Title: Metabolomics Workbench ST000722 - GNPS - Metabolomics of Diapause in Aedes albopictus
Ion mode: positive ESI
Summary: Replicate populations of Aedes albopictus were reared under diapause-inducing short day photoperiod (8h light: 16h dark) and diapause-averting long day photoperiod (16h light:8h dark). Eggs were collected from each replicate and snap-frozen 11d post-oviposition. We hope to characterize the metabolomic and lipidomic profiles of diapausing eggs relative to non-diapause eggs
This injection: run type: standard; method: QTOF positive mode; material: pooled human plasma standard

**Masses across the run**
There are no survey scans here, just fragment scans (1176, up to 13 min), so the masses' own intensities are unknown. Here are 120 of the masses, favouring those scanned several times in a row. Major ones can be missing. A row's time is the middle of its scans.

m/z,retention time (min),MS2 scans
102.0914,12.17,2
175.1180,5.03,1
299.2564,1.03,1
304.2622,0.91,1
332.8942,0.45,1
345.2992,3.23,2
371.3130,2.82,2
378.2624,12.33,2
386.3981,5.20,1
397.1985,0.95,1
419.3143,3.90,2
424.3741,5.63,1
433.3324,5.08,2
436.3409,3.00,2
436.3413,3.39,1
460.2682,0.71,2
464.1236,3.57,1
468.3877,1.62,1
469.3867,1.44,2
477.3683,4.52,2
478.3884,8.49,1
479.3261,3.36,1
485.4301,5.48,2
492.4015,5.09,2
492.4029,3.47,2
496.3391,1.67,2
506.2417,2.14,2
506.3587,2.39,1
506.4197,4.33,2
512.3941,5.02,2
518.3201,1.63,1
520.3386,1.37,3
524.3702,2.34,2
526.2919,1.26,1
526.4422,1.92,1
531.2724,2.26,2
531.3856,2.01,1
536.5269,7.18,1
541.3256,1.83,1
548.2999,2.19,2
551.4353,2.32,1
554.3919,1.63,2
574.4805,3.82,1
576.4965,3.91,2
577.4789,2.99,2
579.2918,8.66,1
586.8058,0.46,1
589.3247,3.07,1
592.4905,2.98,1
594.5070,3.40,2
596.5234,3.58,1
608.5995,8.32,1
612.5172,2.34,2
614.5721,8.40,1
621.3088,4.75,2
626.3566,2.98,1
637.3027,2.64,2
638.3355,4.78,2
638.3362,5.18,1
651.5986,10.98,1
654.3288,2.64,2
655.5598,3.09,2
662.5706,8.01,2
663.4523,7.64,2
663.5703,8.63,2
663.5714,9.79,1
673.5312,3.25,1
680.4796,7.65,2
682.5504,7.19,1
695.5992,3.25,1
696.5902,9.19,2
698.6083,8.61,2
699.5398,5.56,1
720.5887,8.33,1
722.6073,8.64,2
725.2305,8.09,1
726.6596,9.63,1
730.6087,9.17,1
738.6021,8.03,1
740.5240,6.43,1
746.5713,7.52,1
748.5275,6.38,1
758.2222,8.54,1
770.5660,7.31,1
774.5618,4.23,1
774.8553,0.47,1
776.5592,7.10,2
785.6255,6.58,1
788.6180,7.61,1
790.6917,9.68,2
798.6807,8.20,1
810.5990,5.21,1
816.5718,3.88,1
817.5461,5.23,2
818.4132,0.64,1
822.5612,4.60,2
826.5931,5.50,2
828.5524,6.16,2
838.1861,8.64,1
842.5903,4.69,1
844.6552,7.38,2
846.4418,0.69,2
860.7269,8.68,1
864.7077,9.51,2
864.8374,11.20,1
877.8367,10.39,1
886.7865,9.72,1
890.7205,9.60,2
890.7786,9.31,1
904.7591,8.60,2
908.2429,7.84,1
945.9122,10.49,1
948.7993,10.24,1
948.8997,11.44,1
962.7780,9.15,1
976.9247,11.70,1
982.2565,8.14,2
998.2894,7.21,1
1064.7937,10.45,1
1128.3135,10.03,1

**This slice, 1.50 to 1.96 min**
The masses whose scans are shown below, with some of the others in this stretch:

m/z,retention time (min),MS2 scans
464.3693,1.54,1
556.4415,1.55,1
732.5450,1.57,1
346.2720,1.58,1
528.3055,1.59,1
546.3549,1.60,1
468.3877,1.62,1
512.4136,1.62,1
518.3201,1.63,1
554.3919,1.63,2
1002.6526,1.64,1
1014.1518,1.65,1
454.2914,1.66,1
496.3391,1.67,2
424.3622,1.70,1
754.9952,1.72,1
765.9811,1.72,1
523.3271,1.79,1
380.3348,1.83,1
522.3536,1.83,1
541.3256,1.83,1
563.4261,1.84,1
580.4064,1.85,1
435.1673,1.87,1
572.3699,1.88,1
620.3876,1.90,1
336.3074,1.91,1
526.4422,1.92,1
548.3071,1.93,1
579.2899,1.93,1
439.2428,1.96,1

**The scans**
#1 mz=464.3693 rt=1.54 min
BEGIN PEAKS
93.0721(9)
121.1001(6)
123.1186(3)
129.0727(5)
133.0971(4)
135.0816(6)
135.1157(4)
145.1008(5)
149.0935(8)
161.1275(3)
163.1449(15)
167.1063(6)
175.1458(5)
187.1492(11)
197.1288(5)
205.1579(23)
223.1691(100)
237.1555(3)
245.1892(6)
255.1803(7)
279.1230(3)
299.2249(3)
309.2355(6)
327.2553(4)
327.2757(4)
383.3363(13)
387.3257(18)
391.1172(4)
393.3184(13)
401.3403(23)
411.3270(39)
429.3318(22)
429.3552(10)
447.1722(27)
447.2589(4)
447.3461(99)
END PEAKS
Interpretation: Neutral losses: H2O + NH3 to 429.3318. By mass alone: 121.1001 C9H13+. No confident formula. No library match.

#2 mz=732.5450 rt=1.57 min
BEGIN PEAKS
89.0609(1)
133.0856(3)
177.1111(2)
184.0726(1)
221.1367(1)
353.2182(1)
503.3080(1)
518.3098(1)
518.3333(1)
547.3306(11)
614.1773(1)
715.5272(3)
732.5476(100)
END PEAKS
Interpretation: Likely formula C36H74O13 ([M+NH4]+, ion C36H78NO13+). Confidence 0.85. Class: Organooxygen compounds.
Assigned peaks: 133.0856: C6H13O3+ | 177.1111: C8H17O4+ | 221.1367: C10H21O5+ | 503.3080: C22H47O12+ | 547.3306: C24H51O13+ | 732.5476: precursor
Chance of each structure for C36H74O13 [M+NH4]+: CCCCCCCCCCCCOCCOCCOCCOCCOCCOCCOCCOCCOCCOCCOCCOCCO, p=0.35 | CCCCCCCCCCC(C)OCCOCCOCCOCCOCCOCCOCCOCCOCCOCCOCCOCCO (in silico), p=0.04 | other, p=0.61

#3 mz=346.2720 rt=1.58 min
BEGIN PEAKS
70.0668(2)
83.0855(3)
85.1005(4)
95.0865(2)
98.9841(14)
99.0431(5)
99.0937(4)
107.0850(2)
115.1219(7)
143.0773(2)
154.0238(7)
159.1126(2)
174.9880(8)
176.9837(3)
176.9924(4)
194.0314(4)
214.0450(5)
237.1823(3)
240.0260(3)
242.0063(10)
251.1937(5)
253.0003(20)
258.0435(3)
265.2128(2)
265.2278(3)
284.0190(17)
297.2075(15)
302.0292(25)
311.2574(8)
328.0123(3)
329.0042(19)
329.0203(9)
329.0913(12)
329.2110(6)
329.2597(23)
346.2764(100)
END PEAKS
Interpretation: By mass alone: 115.1219 C6H15N2+, 107.0850 C8H11+, 85.1005 C6H13+, 83.0855 C6H11+. No confident formula. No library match.

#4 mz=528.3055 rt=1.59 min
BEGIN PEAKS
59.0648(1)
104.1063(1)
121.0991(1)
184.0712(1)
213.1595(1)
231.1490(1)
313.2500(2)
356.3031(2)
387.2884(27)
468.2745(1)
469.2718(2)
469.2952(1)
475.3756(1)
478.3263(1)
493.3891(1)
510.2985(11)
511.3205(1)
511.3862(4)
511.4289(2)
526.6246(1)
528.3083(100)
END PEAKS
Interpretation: Lipid: LPE 22:5 (C27H46NO7P, [M+H]+). Double-bond position and branching are not determined.
Assigned peaks: 387.2884: C25H39O3+ | 469.2718: C25H42O6P+ loss of C2H5NO | 510.2985: C27H45NO6P+ loss of H2O | 528.3083: precursor

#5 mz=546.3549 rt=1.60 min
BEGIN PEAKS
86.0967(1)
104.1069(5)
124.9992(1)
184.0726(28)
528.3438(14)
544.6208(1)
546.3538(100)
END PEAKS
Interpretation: lysophosphatidylcholine; LPC 20:3; C28H52NO7P; [M+H]+.
Assigned peaks: 104.1069: C5H14NO+ | 124.9992: C2H6O4P+ | 184.0726: C5H15NO4P+ | 528.3438: C28H51NO6P+ loss of H2O | 546.3538: precursor

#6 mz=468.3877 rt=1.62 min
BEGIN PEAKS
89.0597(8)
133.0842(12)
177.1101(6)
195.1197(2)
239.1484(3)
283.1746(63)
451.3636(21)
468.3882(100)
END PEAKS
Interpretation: Likely formula C24H50O7 ([M+NH4]+, ion C24H54NO7+). Confidence 0.98. Class: Organooxygen compounds.
Assigned peaks: 239.1484: C10H23O6+ | 283.1746: C12H27O7+ | 451.3636: C24H51O7+ loss of NH3 | 468.3882: precursor
Chance of each structure for C24H50O7 [M+NH4]+: Hexaethylene glycol monododecyl ether, CCCCCCCCCCCCOCCOCCOCCOCCOCCOCCO, p=0.45 | CCCCCCCCCCC(C)OCCOCCOCCOCCOCCOCCO (in silico), p=0.04 | CCCCCCCC(CCCC)OCCOCCOCCOCCOCCOCCO, p=0.03 | other, p=0.48

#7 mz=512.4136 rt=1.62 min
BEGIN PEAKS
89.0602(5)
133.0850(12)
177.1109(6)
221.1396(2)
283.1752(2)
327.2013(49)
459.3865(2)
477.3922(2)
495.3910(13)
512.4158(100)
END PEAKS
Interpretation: Likely formula C26H54O8 ([M+NH4]+, ion C26H58NO8+). Confidence 0.97. Class: Organooxygen compounds.
Assigned peaks: 89.0602: C4H9O2+ | 133.0850: C6H13O3+ | 177.1109: C8H17O4+ | 283.1752: C12H27O7+ | 327.2013: C14H31O8+ | 495.3910: C26H55O8+ loss of NH3 | 512.4158: precursor
Chance of each structure for C26H54O8 [M+NH4]+: Dodecylheptaglycol, CCCCCCCCCCCCOCCOCCOCCOCCOCCOCCOCCO, p=0.18 | CCCCCCCCCCC(C)OCCOCCOCCOCCOCCOCCOCCO (in silico), p=0.07 | CCCCCCCC(CCCC)OCCOCCOCCOCCOCCOCCOCCO, p=0.06 | other, p=0.69

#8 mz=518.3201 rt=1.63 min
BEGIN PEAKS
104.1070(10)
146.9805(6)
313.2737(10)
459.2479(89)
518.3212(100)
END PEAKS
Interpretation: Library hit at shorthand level: LPC 16:0 | C24H50NO7P | [M+Na]+.
Assigned peaks: 104.1070: C5H14NO+ | 146.9805: C2H5NaO4P+ | 313.2737: C19H37O3+ | 459.2479: C21H41NaO7P+ loss of C3H9N | 518.3212: precursor

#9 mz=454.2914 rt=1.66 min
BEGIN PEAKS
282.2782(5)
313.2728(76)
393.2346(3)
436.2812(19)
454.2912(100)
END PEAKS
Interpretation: Fragments are those of a lysophosphatidylethanolamine. Mass fits LPE 16:0, C21H44NO7P, as [M+H]+.
Assigned peaks: 282.2782: C18H36NO+ | 313.2728: C19H37O3+ | 436.2812: C21H43NO6P+ loss of H2O | 454.2912: precursor

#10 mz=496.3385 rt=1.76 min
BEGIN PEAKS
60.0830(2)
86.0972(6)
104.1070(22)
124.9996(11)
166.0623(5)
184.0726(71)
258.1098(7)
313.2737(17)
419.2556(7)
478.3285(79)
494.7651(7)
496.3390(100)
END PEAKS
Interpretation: Appears at about the same time as scan 8, and together they fit one molecule, C24H50NO7P, as [M+Na]+ there and [M+H]+ here. Fragments are those of a lysophosphatidylcholine. Mass fits LPC 16:0, C24H50NO7P, as [M+H]+. Branching and the place of the chain on the backbone are not determined.
Assigned peaks: 86.0972: C5H12N+ | 104.1070: C5H14NO+ | 124.9996: C2H6O4P+ | 166.0623: C5H13NO3P+ | 184.0726: C5H15NO4P+ | 258.1098: C8H21NO6P+ | 313.2737: C19H37O3+ | 419.2556: C21H40O6P+ | 478.3285: C24H49NO6P+ loss of H2O | 496.3390: precursor

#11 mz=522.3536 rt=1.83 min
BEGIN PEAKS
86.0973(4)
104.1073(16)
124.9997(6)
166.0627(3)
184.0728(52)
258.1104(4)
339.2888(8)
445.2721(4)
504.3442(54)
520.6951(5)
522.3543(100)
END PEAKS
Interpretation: lysophosphatidylcholine; LPC 18:1; C26H52NO7P; [M+H]+. Double-bond position and branching are not determined.
Assigned peaks: 104.1073: C5H14NO+ | 124.9997: C2H6O4P+ | 166.0627: C5H13NO3P+ | 184.0728: C5H15NO4P+ | 258.1104: C8H21NO6P+ | 339.2888: C21H39O3+ | 445.2721: C23H42O6P+ | 504.3442: C26H51NO6P+ loss of H2O | 522.3543: precursor

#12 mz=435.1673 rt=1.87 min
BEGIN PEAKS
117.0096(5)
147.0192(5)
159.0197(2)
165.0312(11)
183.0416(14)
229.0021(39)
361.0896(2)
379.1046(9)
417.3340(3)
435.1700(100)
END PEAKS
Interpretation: Likely formula C19H32O7P2 ([M+H]+, ion C19H33O7P2+). Confidence 0.93. Class: Benzene and substituted derivatives.
Assigned peaks: 159.0197: C6H8O3P+ | 165.0312: C5H10O4P+ | 229.0021: C5H11O6P2+ | 379.1046: C15H25O7P2+ loss of C4H8 | 435.1700: precursor
Chance of each structure for C19H32O7P2 [M+H]+: CC(C)(C)c1ccc(OP2OCC(CO)(COP(O)O)CO2)c(C(C)(C)C)c1 (in silico), p=0.20 | other, p=0.80

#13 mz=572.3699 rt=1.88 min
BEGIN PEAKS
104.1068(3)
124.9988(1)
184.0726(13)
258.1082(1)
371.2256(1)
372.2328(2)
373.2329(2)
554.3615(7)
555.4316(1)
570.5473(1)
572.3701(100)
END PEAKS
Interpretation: Fragments are those of a lysophosphatidylcholine. Mass fits LPC 22:4, C30H54NO7P, as [M+H]+. The chain is known only by its carbons and double bonds.
Assigned peaks: 104.1068: C5H14NO+ | 124.9988: C2H6O4P+ | 184.0726: C5H15NO4P+ | 373.2329: C16H38O7P+ | 554.3615: C30H53NO6P+ loss of H2O | 572.3701: precursor

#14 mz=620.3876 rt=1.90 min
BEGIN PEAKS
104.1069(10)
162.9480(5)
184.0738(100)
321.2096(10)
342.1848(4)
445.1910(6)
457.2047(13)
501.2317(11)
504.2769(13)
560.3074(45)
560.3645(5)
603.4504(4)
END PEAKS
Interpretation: Ion formula probably C31H59NO9P+. This scan alone may not settle the call. Confidence 0.80.
Assigned peaks: 104.1069: C5H14NO+ | 184.0738: C5H15NO4P+ | 321.2096: C22H27NO+• | 560.3074: C28H49O9P+•

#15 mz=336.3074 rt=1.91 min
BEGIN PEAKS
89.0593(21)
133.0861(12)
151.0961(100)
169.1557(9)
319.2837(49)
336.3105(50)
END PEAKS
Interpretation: By mass alone: 133.0861 C6H13O3+, 89.0593 C4H9O2+. No confident formula. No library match.

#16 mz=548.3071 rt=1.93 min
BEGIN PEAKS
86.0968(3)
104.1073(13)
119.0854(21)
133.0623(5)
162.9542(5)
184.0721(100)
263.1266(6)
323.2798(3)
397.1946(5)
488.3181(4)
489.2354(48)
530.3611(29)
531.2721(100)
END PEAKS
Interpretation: Neutral losses: C3H9N to 489.2354. By mass alone: 119.0854 C9H11+, 104.1073 C5H14NO+. No confident formula. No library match.

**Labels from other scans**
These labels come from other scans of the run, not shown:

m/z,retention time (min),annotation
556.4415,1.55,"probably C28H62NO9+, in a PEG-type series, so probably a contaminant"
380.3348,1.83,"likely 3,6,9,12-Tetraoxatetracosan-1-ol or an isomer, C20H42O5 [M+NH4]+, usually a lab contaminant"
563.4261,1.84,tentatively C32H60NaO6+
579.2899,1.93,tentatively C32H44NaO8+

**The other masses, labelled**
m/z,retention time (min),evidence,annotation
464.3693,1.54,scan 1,not assigned
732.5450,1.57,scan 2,probably C36H74O13 [M+NH4]+
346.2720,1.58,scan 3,not assigned
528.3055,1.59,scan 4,"LPE 22:5, C27H46NO7P [M+H]+"
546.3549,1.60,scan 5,"LPC 20:3, C28H52NO7P [M+H]+"
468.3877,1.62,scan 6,"probably C24H50O7 [M+NH4]+, in a PEG-type series, so probably a contaminant"
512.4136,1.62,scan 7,"probably C26H54O8 [M+NH4]+, in a PEG-type series, so probably a contaminant"
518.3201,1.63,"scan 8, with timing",probably [M+Na]+ of the molecule that gives 496.3391 (LPC 16:0)
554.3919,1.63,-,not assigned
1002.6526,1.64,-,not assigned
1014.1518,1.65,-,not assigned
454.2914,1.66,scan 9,"LPE 16:0, C21H44NO7P [M+H]+"
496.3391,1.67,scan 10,"LPC 16:0, C24H50NO7P [M+H]+"
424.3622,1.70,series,"probably a PEG-type polymer or detergent, in a series 44.026 Da apart in neutral mass"
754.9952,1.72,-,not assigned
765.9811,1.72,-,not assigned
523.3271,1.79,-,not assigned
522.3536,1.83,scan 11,"LPC 18:1, C26H52NO7P [M+H]+"
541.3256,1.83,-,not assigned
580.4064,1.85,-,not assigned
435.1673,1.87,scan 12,probably C19H32O7P2 [M+H]+
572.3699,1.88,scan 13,"LPC 22:4, C30H54NO7P [M+H]+"
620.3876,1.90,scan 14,tentatively C31H59NO9P+
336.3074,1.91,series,"probably a PEG-type polymer or detergent, in a series 44.026 Da apart in neutral mass"
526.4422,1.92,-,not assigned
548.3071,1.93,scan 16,not assigned
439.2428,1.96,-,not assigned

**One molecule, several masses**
- At 1.67 min, 2 masses probably come from one molecule, LPC 16:0 (C24H50NO7P): 496.3391 [M+H]+ and 518.3201 [M+Na]+.